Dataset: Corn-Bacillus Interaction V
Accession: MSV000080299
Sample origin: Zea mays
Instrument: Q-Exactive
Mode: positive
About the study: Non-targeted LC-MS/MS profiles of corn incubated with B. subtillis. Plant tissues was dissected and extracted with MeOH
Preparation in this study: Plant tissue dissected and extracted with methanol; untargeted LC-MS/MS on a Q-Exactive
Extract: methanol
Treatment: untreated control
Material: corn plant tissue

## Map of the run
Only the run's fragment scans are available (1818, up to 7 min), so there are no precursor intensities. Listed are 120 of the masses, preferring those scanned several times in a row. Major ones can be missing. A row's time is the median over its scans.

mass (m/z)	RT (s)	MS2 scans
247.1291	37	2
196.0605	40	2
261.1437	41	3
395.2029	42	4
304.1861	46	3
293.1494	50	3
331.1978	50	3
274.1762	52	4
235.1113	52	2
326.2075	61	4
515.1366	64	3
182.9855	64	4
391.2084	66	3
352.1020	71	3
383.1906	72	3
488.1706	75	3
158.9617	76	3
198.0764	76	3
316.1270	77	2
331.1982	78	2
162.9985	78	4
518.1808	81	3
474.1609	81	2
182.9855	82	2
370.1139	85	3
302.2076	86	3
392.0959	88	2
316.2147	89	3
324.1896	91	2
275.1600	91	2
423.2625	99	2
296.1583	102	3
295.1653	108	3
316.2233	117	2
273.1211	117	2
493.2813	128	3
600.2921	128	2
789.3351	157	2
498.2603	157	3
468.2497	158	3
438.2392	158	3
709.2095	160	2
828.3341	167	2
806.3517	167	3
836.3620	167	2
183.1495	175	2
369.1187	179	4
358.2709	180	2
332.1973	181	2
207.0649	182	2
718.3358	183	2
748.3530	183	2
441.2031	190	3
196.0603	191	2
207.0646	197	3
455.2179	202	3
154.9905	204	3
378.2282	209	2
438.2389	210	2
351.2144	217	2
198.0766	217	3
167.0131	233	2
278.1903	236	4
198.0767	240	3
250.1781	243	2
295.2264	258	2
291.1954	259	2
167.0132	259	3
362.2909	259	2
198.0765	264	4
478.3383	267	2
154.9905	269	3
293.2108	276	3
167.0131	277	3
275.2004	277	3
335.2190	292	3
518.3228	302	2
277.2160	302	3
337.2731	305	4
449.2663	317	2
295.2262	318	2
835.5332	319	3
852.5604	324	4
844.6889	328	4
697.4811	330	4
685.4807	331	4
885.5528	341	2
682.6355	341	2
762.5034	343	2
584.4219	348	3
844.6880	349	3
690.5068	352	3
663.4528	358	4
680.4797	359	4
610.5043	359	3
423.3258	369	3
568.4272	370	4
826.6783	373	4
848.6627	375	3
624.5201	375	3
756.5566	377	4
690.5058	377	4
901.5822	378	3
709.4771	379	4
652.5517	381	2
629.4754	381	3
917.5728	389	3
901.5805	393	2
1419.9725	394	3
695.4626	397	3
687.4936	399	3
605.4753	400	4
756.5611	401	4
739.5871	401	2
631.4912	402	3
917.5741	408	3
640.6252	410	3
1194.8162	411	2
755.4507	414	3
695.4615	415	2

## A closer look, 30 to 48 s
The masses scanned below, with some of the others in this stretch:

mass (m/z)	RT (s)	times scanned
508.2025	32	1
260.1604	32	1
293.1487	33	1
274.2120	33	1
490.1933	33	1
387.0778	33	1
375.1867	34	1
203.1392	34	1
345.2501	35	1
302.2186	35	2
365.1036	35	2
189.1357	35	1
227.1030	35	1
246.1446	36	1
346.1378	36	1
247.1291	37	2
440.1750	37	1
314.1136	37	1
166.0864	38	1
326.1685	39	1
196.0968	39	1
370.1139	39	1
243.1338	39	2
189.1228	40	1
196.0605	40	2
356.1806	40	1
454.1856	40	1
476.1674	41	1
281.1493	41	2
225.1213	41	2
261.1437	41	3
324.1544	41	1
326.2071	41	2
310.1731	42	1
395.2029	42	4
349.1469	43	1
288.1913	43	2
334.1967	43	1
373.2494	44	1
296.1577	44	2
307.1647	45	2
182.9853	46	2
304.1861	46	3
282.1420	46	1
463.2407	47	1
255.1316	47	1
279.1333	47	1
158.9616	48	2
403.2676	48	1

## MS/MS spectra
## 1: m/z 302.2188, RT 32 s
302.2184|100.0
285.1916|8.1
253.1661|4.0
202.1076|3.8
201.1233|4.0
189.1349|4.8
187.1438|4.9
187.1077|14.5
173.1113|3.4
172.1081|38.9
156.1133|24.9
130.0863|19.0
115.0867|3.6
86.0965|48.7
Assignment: Likely formula C13H27N5O3 ([M+H]+, ion C13H28N5O3+). Likely class: Carboxylic acids and derivatives.
Peak assignments: 86.0965 = C5H12N+ | 115.0867 = C5H11N2O+ | 130.0863 = C6H12NO2+ | 156.1133 = C7H14N3O+ | 172.1081 = C7H14N3O2+ | 187.1077 = C8H15N2O3+ | 187.1438 = C9H19N2O2+ | 189.1349 = C7H17N4O2+ | 201.1233 = C9H17N2O3+ | 253.1661 = C12H21N4O2+ | 285.1916 = C13H25N4O3+ loss of NH3 | 302.2184 = precursor

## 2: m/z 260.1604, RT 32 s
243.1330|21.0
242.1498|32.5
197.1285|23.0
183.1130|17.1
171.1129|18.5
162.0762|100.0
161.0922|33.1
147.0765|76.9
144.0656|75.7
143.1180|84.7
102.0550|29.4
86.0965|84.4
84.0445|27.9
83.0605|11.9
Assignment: Likely formula C11H21N3O4 ([M+H]+, ion C11H22N3O4+). Likely class: Carboxylic acids and derivatives.
Peak assignments: 83.0605 = C4H7N2+ | 84.0445 = C4H6NO+ | 86.0965 = C5H12N+ | 102.0550 = C4H8NO2+ | 143.1180 = C7H15N2O+ | 144.0656 = C6H10NO3+ | 147.0765 = C5H11N2O3+ | 161.0922 = C6H13N2O3+ loss of C5H9NO | 162.0762 = C6H12NO4+ loss of C5H10N2 | 171.1129 = C8H15N2O2+ loss of C3H7NO2 | 183.1130 = C9H15N2O2+ loss of C2H7NO2 | 197.1285 = C10H17N2O2+ loss of CH5NO2 | 242.1498 = C11H20N3O3+ loss of H2O | 243.1330 = C11H19N2O4+ loss of NH3

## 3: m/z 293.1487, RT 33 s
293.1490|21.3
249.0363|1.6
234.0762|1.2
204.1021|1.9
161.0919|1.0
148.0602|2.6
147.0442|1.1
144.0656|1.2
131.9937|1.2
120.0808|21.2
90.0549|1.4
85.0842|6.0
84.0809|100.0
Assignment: Ion formula probably C15H21N2O4+.
Peak assignments: 84.0809 = C5H10N+ | 120.0808 = C8H10N+ | 293.1490 = precursor

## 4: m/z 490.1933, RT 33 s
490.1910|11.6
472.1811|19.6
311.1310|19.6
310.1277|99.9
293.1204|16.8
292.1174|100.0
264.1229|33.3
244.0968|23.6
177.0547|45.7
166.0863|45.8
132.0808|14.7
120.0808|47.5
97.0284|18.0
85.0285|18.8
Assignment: Likely formula C21H31NO12 ([M+H]+, ion C21H32NO12+). Likely class: Carboxylic acids and derivatives.
Ranked candidates for C21H31NO12 [M+H]+: O=C(O)C(Cc1ccccc1)NCC1(O)OCC(O)C(OC2OC(CO)C(O)C(O)C2O)C1O: 0.24 | O=C(O)C(Cc1ccccc1)NCC1(O)OC(CO)C(OC2OC(CO)C(O)C(O)C2O)C1O (in silico): 0.06 | none of these: 0.70
Peak assignments: 85.0285 = C4H5O2+ | 97.0284 = C5H5O2+ | 120.0808 = C8H10N+ | 132.0808 = C9H10N+ | 166.0863 = C9H12NO2+ | 177.0547 = C10H9O3+ | 244.0968 = C14H14NO3+ | 264.1229 = C14H18NO4+ | 292.1174 = C15H18NO5+ | 310.1277 = C15H20NO6+ | 472.1811 = C21H30NO11+ loss of H2O | 490.1910 = precursor

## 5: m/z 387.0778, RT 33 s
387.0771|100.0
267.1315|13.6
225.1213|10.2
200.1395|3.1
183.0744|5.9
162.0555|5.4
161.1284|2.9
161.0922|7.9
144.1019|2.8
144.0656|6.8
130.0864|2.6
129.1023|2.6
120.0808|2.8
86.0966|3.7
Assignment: By mass alone: 144.0656 C6H10NO3+, 120.0808 C8H10N+, 86.0966 C5H12N+. Commonly read as 120.0808 (phenylalanine immonium), 86.0966 (leucine or isoleucine immonium), though other structures fit.

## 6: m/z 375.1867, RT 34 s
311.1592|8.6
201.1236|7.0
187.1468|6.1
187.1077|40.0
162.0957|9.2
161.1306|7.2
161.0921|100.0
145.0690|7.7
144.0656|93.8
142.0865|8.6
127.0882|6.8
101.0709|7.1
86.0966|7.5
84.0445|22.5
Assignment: Likely formula C15H26N4O7 ([M+H]+, ion C15H27N4O7+).
Peak assignments: 84.0445 = C4H6NO+ | 86.0966 = C5H12N+ | 101.0709 = C4H9N2O+ | 142.0865 = C7H12NO2+ | 144.0656 = C6H10NO3+ | 161.0921 = C6H13N2O3+ | 187.1077 = C8H15N2O3+ | 201.1236 = C9H17N2O3+

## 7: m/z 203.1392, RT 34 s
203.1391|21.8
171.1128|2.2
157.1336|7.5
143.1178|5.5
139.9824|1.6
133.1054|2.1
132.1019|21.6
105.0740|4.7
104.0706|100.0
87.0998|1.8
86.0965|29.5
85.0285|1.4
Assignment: Likely formula C9H18N2O3 ([M+H]+, ion C9H19N2O3+). Likely class: Carboxylic acids and derivatives.
Peak assignments: 86.0965 = C5H12N+ | 104.0706 = C4H10NO2+ loss of C5H9NO | 132.1019 = C6H14NO2+ loss of C3H5NO | 143.1178 = C7H15N2O+ loss of C2H4O2 | 157.1336 = C8H17N2O+ loss of CH2O2 | 203.1391 = precursor

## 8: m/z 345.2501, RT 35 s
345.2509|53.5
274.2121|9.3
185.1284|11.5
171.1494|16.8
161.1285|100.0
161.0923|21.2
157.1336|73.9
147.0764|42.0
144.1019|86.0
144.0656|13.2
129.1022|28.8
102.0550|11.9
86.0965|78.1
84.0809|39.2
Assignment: Likely formula C16H32N4O4 ([M+H]+, ion C16H33N4O4+). Likely class: Polypeptides.
Peak assignments: 84.0809 = C5H10N+ | 86.0965 = C5H12N+ | 102.0550 = C4H8NO2+ | 129.1022 = C6H13N2O+ | 144.0656 = C6H10NO3+ | 144.1019 = C7H14NO2+ | 147.0764 = C5H11N2O3+ | 157.1336 = C8H17N2O+ | 161.0923 = C6H13N2O3+ | 161.1285 = C7H17N2O2+ | 171.1494 = C9H19N2O+ | 185.1284 = C9H17N2O2+ | 274.2121 = C13H28N3O3+ loss of C3H5NO | 345.2509 = precursor

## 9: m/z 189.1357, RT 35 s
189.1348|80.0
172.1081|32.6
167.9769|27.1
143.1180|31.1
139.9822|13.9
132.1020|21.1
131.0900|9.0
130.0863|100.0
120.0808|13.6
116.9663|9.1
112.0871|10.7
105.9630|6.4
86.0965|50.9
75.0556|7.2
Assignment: Likely formula C7H16N4O2 ([M+H]+, ion C7H17N4O2+).
Peak assignments: 75.0556 = C2H7N2O+ | 86.0965 = C5H12N+ | 112.0871 = C5H10N3+ loss of C2H7NO2 | 130.0863 = C6H12NO2+ loss of CH5N3 | 132.1020 = C6H14NO2+ loss of CH3N3 | 172.1081 = C7H14N3O2+ loss of NH3 | 189.1348 = precursor

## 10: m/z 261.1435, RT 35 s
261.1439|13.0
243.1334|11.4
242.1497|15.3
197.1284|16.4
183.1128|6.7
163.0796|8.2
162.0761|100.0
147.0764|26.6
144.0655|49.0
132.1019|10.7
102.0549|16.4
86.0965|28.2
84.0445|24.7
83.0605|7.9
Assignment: Ion formula probably C11H21N2O5+.
Peak assignments: 83.0605 = C4H7N2+ | 84.0445 = C4H6NO+ | 86.0965 = C5H12N+ | 102.0549 = C4H8NO2+ | 132.1019 = C6H14NO2+ | 144.0655 = C6H10NO3+ | 147.0764 = C5H11N2O3+ | 162.0761 = C6H12NO4+ loss of C5H9NO | 183.1128 = C9H15N2O2+ loss of C2H6O3 | 197.1284 = C10H17N2O2+ loss of CH2O2 + H2O | 243.1334 = C11H19N2O4+ loss of H2O | 261.1439 = precursor

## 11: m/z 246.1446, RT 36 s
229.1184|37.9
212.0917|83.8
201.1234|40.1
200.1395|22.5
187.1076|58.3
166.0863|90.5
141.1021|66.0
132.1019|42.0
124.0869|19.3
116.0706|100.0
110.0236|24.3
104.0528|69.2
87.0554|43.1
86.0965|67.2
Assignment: Likely formula C10H19N3O4 ([M+H]+, ion C10H20N3O4+). Likely class: Carboxylic acids and derivatives.
Ranked candidates for C10H19N3O4 [M+H]+: Asparaginyl-Isoleucine, CCC(C)C(NC(=O)C(N)CC(N)=O)C(=O)O: 0.07 | Asn-Leu, CC(C)CC(NC(=O)C(N)CC(N)=O)C(=O)O: 0.05 | none of these: 0.88
Peak assignments: 86.0965 = C5H12N+ | 87.0554 = C3H7N2O+ | 110.0236 = C5H4NO2+ | 116.0706 = C5H10NO2+ | 124.0869 = C6H10N3+ | 132.1019 = C6H14NO2+ | 141.1021 = C7H13N2O+ | 166.0863 = C9H12NO2+ | 187.1076 = C8H15N2O3+ loss of C2H5NO | 200.1395 = C9H18N3O2+ loss of CH2O2 | 201.1234 = C9H17N2O3+ loss of CH3NO | 229.1184 = C10H17N2O4+ loss of NH3

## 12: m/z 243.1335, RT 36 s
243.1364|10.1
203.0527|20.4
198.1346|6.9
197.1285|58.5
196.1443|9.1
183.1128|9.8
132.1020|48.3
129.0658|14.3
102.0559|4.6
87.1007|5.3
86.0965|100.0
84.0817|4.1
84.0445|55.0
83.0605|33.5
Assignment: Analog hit: Pyroglutamylvaline | CC(C)C(NC(=O)C1CCC(=O)N1)C(=O)O | [M+H]+ | delta +14.0157 | +CH2. That gives C11H18N2O4 ([M+H]+). The formula is firmer than the structure.
Peak assignments: 84.0445 = C4H6NO+ | 84.0817 = C5H10N+ | 86.0965 = C5H12N+ | 129.0658 = C5H9N2O2+ | 132.1020 = C6H14NO2+ | 183.1128 = C9H15N2O2+ loss of C2H4O2 | 197.1285 = C10H17N2O2+ loss of CH2O2 | 243.1364 = precursor

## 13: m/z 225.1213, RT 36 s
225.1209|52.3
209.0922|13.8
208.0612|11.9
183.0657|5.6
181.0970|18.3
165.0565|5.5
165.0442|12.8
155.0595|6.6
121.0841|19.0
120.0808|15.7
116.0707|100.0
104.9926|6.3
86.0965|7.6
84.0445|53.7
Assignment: Ion formula probably C9H18N2NaO3+. This ion alone may not settle the call.
Peak assignments: 84.0445 = C4H6NO+ | 86.0965 = C5H12N+ | 116.0707 = C5H10NO2+ | 120.0808 = C8H10N+ | 225.1209 = precursor

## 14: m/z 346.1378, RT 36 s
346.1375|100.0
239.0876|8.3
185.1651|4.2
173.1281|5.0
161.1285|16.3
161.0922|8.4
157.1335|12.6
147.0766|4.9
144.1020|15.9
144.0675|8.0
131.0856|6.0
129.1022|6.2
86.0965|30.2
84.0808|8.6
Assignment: By mass alone: 131.0856 C10H11+, 86.0965 C5H12N+, 84.0808 C5H10N+. Commonly read as 86.0965 (leucine or isoleucine immonium), 84.0808 (lysine or pipecolate immonium), though other structures fit.

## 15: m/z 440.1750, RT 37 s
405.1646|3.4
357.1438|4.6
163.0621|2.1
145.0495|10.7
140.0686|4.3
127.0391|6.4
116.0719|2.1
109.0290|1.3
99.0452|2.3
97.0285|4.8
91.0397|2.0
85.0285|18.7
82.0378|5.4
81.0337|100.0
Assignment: Likely formula C17H26O12 ([M+NH4]+, ion C17H30NO12+).
Peak assignments: 81.0337 = C5H5O+ | 85.0285 = C4H5O2+ | 97.0285 = C5H5O2+ | 127.0391 = C6H7O3+ | 145.0495 = C6H9O4+

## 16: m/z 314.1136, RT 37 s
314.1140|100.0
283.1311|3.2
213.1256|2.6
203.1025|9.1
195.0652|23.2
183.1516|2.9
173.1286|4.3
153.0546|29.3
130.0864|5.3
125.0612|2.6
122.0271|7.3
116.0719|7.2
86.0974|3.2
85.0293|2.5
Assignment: By mass alone: 86.0974 C5H12N+, 85.0293 C4H5O2+.

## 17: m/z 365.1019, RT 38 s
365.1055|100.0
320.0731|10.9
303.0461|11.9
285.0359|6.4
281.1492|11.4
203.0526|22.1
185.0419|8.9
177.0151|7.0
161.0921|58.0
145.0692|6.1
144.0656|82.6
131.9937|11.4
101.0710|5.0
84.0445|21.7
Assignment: Ranked ion formulas (unconfirmed): C13H21N2O8S+ 0.09. By mass alone: 144.0656 C6H10NO3+, 101.0710 C4H9N2O+, 84.0445 C4H6NO+. Commonly read as 84.0445 (glutamate or glutamine fragment), though other structures fit.

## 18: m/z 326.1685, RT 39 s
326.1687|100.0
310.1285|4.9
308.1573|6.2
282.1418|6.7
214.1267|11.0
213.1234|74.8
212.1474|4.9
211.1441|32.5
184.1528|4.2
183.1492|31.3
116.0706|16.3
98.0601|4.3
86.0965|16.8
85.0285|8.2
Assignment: Likely formula C13H25N3O5 ([M+Na]+, ion C13H25N3NaO5+). This ion alone may not settle the call.
Peak assignments: 85.0285 = C4H5O2+ | 86.0965 = C5H12N+ | 98.0601 = C5H8NO+ | 116.0706 = C5H10NO2+ | 183.1492 = C10H19N2O+ | 211.1441 = C11H19N2O2+ | 213.1234 = C10H17N2O3+ | 282.1418 = C11H21N3NaO4+ loss of C2H4O | 308.1573 = C13H23N3NaO4+ loss of H2O | 326.1687 = precursor

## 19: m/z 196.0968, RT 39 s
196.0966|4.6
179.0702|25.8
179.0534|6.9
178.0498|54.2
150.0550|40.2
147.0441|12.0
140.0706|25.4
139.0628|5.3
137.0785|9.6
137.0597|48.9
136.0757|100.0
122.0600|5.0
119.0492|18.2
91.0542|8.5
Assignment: Likely Tyrosine methyl ester, COC(=O)C(N)Cc1ccc(O)cc1 or a close isomer (C10H13NO3, [M+H]+).
Ranked candidates for C10H13NO3 [M+H]+: Tyrosine methyl ester, COC(=O)C(N)Cc1ccc(O)cc1: 0.49 | none of these: 0.51
Peak assignments: 91.0542 = C7H7+ | 119.0492 = C8H7O+ loss of C2H7NO2 | 122.0600 = C7H8NO+ loss of C3H6O2 | 136.0757 = C8H10NO+ loss of C2H4O2 | 137.0597 = C8H9O2+ loss of C2H5NO | 140.0706 = C7H10NO2+ loss of C3H4O | 147.0441 = C9H7O2+ | 150.0550 = C8H8NO2+ loss of C2H6O | 179.0702 = C10H11O3+ loss of NH3 | 196.0966 = precursor

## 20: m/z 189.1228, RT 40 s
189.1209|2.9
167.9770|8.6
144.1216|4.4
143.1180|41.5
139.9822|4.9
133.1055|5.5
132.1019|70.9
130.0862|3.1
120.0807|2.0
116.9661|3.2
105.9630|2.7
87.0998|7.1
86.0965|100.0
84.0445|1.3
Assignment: Composition C8H17N2O3+; not identified further.
Peak assignments: 86.0965 = C5H12N+ | 132.1019 = C6H14NO2+ loss of C2H3NO | 143.1180 = C7H15N2O+ loss of CH2O2

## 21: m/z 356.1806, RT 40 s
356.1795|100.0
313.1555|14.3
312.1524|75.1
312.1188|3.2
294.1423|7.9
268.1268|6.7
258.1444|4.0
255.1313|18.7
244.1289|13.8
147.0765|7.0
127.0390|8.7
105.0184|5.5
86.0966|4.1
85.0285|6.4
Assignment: Ion formula probably C14H27N3NaO6+. A better scan would help confirm this.
Peak assignments: 85.0285 = C4H5O2+ | 86.0966 = C5H12N+ | 105.0184 = C3H5O4+ | 127.0390 = C6H7O3+ | 147.0765 = C5H11N2O3+ | 244.1289 = C10H18N3O4+ | 255.1313 = C10H20N2NaO4+ | 268.1268 = C10H19N3NaO4+ loss of C4H8O2 | 294.1423 = C12H21N3NaO4+ loss of C2H6O2 | 312.1188 = C11H19N3NaO6+ loss of C3H8 | 312.1524 = C12H23N3NaO5+ loss of C2H4O | 356.1795 = precursor

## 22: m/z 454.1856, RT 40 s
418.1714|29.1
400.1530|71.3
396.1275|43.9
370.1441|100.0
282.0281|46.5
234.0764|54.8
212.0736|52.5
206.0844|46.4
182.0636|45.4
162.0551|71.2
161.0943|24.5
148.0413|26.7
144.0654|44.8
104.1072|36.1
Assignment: Neutral losses: 3 H2O to 400.1530. By mass alone: 144.0654 C6H10NO3+, 104.1072 C5H14NO+. Commonly read as 104.1072 (choline), though other structures fit.

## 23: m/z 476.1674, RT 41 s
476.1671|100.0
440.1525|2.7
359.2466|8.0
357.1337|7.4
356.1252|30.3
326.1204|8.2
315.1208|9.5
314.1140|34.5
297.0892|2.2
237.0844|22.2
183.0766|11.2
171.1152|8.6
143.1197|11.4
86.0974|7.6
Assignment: Neutral losses: C6H10O5 to 314.1140. By mass alone: 86.0974 C5H12N+. Commonly read as 86.0974 (leucine or isoleucine immonium), though other structures fit.

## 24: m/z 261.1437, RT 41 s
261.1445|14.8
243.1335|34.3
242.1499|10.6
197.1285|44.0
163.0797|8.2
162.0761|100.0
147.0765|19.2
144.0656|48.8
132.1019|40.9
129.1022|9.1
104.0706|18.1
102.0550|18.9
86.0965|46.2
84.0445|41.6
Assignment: Ion formula probably C11H21N2O5+.
Peak assignments: 84.0445 = C4H6NO+ | 86.0965 = C5H12N+ | 102.0550 = C4H8NO2+ | 104.0706 = C4H10NO2+ | 129.1022 = C6H13N2O+ | 132.1019 = C6H14NO2+ | 144.0656 = C6H10NO3+ | 147.0765 = C5H11N2O3+ | 162.0761 = C6H12NO4+ loss of C5H9NO | 197.1285 = C10H17N2O2+ loss of CH2O2 + H2O | 243.1335 = C11H19N2O4+ loss of H2O | 261.1445 = precursor

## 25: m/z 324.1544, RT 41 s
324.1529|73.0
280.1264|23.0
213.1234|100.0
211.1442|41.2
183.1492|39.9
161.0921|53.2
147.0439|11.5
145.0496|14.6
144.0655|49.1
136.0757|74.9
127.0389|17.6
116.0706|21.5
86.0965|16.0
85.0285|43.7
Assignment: Ranked ion formulas (unconfirmed): C15H22N3O5+ 0.88. Top candidate: [M+H]+ of C15H21N3O5. Under C15H22N3O5+: peaks explained: 213.1234 C10H17N2O3+, 211.1442 C11H19N2O2+, 183.1492 C10H19N2O+, 161.0921 C6H13N2O3+, 147.0439 C9H7O2+, 145.0496 C6H9O4+, 144.0655 C6H10NO3+, 136.0757 C8H10NO+, 127.0389 C6H7O3+, 116.0706 C5H10NO2+, 86.0965 C5H12N+, 85.0285 C4H5O2+.

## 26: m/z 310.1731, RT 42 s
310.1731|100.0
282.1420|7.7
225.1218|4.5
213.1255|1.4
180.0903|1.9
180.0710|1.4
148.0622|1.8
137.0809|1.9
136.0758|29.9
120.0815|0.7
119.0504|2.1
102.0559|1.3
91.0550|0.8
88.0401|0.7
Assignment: Likely formula C13H25N3O4 ([M+Na]+, ion C13H25N3NaO4+). This ion alone may not settle the call.
Peak assignments: 102.0559 = C4H8NO2+ | 136.0758 = C8H10NO+ | 282.1420 = C11H21N3NaO4+ loss of C2H4 | 310.1731 = precursor

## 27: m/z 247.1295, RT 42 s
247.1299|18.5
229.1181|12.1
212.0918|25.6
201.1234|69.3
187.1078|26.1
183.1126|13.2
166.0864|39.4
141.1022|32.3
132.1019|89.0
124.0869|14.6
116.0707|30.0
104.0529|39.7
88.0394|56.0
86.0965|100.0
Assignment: [M+H]+ of aspartylleucine (C10H18N2O5); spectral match. O=C(O)CC(N)C(=O)NC(CC(C)C)C(=O)O Isomers are not excluded. Class: Organic acids and derivatives > Carboxylic acids and derivatives.
Peak assignments: 86.0965 = C5H12N+ | 88.0394 = C3H6NO2+ | 116.0707 = C5H10NO2+ | 132.1019 = C6H14NO2+ | 141.1022 = C7H13N2O+ | 166.0864 = C9H12NO2+ | 183.1126 = C9H15N2O2+ loss of CH2O2 + H2O | 187.1078 = C8H15N2O3+ loss of C2H4O2 | 201.1234 = C9H17N2O3+ loss of CH2O2 | 212.0918 = C10H14NO4+ loss of H2O + NH3 | 229.1181 = C10H17N2O4+ loss of H2O | 247.1299 = precursor

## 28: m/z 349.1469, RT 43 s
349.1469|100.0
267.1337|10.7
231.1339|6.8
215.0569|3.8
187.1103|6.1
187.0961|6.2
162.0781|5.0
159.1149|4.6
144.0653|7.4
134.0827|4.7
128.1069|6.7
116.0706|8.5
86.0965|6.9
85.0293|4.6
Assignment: Neutral losses: C6H10O5 to 187.0961. By mass alone: 144.0653 C6H10NO3+, 116.0706 C5H10NO2+, 86.0965 C5H12N+, 85.0293 C4H5O2+. Commonly read as 86.0965 (leucine or isoleucine immonium), though other structures fit.

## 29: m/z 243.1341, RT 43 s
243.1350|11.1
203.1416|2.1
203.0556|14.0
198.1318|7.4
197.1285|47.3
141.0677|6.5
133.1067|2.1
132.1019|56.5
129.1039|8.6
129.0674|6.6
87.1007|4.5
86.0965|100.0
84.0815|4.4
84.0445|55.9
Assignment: Composition C11H19N2O4+; not identified further. Likely class: Carboxylic acids and derivatives.
Peak assignments: 84.0445 = C4H6NO+ | 84.0815 = C5H10N+ | 86.0965 = C5H12N+ | 132.1019 = C6H14NO2+ | 197.1285 = C10H17N2O2+ loss of CH2O2 | 243.1350 = precursor

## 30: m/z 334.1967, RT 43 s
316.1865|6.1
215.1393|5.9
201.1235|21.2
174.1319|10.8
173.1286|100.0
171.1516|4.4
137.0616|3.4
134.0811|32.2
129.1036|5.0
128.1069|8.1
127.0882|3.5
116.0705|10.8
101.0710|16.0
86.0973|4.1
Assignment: Likely formula C14H27N3O6 ([M+H]+, ion C14H28N3O6+).
Peak assignments: 86.0973 = C5H12N+ | 101.0710 = C4H9N2O+ | 116.0705 = C5H10NO2+ | 128.1069 = C7H14NO+ | 134.0811 = C5H12NO3+ | 173.1286 = C8H17N2O2+ | 201.1235 = C9H17N2O3+ | 215.1393 = C10H19N2O3+ | 316.1865 = C14H26N3O5+ loss of H2O

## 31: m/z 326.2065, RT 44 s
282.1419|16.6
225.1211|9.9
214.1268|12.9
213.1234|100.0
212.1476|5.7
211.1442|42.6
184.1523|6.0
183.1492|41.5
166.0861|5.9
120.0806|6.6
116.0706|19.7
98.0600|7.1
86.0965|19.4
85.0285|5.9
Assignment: Likely formula C16H27N3O4 ([M+H]+, ion C16H28N3O4+). Likely class: Polypeptides.
Ranked candidates for C16H27N3O4 [M+H]+: Ile-Pro-Pro, CCC(C)C(N)C(=O)N1CCCC1C(=O)N1CCCC1C(=O)O: 0.24 | Leu-Pro-Pro, CC(C)CC(N)C(=O)N1CCCC1C(=O)N1CCCC1C(=O)O: 0.21 | none of these: 0.55
Peak assignments: 85.0285 = C4H5O2+ | 86.0965 = C5H12N+ | 98.0600 = C5H8NO+ | 116.0706 = C5H10NO2+ | 120.0806 = C8H10N+ | 166.0861 = C9H12NO2+ | 183.1492 = C10H19N2O+ | 211.1442 = C11H19N2O2+ | 213.1234 = C10H17N2O3+

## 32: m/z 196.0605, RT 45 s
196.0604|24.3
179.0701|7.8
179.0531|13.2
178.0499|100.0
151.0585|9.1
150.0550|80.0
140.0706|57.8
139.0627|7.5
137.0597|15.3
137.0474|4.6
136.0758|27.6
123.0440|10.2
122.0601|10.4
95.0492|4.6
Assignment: Likely formula C9H9NO4 ([M+H]+, ion C9H10NO4+).
Ranked candidates for C9H9NO4 [M+H]+: 2-Hydroxy-7-methoxy-2H-1,4-benzoxazin-3(4H)-one, COc1ccc2c(c1)OC(O)C(=O)N2: 0.26 | none of these: 0.74
Peak assignments: 95.0492 = C6H7O+ | 122.0601 = C7H8NO+ loss of C2H2O3 | 123.0440 = C7H7O2+ loss of C2H3NO2 | 137.0597 = C8H9O2+ loss of CHNO2 | 140.0706 = C7H10NO2+ loss of C2O2 | 150.0550 = C8H8NO2+ loss of CH2O2 | 178.0499 = C9H8NO3+ loss of H2O | 196.0604 = precursor

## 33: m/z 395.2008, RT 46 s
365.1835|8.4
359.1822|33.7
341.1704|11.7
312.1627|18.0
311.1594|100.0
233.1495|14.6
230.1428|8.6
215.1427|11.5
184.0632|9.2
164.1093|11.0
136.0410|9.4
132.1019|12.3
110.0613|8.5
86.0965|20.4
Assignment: Likely formula C16H30N2O9 ([M+H]+, ion C16H31N2O9+). A better scan would help confirm this.
Peak assignments: 86.0965 = C5H12N+ | 132.1019 = C6H14NO2+ | 215.1427 = C15H19O+ | 233.1495 = C10H21N2O4+ | 311.1594 = C15H23N2O5+ | 341.1704 = C16H25N2O6+ loss of 3 H2O | 359.1822 = C16H27N2O7+ loss of 2 H2O

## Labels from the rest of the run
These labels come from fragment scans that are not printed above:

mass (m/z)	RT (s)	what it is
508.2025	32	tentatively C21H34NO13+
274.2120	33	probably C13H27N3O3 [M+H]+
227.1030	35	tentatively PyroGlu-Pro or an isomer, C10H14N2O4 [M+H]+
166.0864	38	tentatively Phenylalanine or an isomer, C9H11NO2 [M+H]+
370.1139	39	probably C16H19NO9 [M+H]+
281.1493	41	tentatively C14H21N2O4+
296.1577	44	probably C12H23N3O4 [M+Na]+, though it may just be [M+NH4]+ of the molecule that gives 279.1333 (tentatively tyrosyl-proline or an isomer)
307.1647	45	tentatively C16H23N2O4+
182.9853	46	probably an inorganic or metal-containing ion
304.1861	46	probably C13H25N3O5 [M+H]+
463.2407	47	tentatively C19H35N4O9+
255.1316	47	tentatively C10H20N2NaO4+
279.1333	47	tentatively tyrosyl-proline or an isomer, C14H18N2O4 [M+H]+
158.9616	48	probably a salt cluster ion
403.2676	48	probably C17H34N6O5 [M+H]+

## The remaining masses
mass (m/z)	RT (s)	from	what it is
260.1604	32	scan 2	probably C11H21N3O4 [M+H]+
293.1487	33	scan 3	tentatively C15H21N2O4+
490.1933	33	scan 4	probably C21H31NO12 [M+H]+
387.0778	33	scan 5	unknown
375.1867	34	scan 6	probably C15H26N4O7 [M+H]+
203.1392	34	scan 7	probably C9H18N2O3 [M+H]+
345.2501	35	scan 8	probably C16H32N4O4 [M+H]+
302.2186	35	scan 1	probably C13H27N5O3 [M+H]+
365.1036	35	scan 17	unknown
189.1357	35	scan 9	probably C7H16N4O2 [M+H]+
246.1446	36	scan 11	probably C10H19N3O4 [M+H]+
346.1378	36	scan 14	unknown
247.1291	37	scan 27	putatively aspartylleucine or an isomer, C10H18N2O5 [M+H]+
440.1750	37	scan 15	probably C17H26O12 [M+NH4]+
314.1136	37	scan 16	unknown
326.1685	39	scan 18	probably C13H25N3O5 [M+Na]+
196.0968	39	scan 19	likely Tyrosine methyl ester or an isomer, C10H13NO3 [M+H]+
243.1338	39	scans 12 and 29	probably C11H18N2O4 [M+H]+
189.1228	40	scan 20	C8H17N2O3+
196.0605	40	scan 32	probably C9H9NO4 [M+H]+
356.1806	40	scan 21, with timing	probably [M+Na]+ of the molecule that gives 334.1967 (C14H27N3O6)
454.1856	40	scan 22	unknown
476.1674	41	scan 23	unknown
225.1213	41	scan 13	tentatively C9H18N2NaO3+
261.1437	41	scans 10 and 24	tentatively C11H21N2O5+
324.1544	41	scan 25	unknown
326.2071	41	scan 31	probably C16H27N3O4 [M+H]+
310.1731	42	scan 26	probably C13H25N3O4 [M+Na]+
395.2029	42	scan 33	probably C16H30N2O9 [M+H]+
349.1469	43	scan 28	unknown
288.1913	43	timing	probably [M+H]+ of the molecule that gives 310.1731 (C13H25N3O4)
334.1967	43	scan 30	probably C14H27N3O6 [M+H]+
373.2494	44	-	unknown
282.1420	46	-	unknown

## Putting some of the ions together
- At 42 s, 2 masses probably come from one molecule, C13H25N3O4: 310.1731 [M+Na]+ and 288.1913 [M+H]+.
- At 43 s, 2 masses probably come from one molecule, C14H27N3O6: 334.1967 [M+H]+ and 356.1806 [M+Na]+.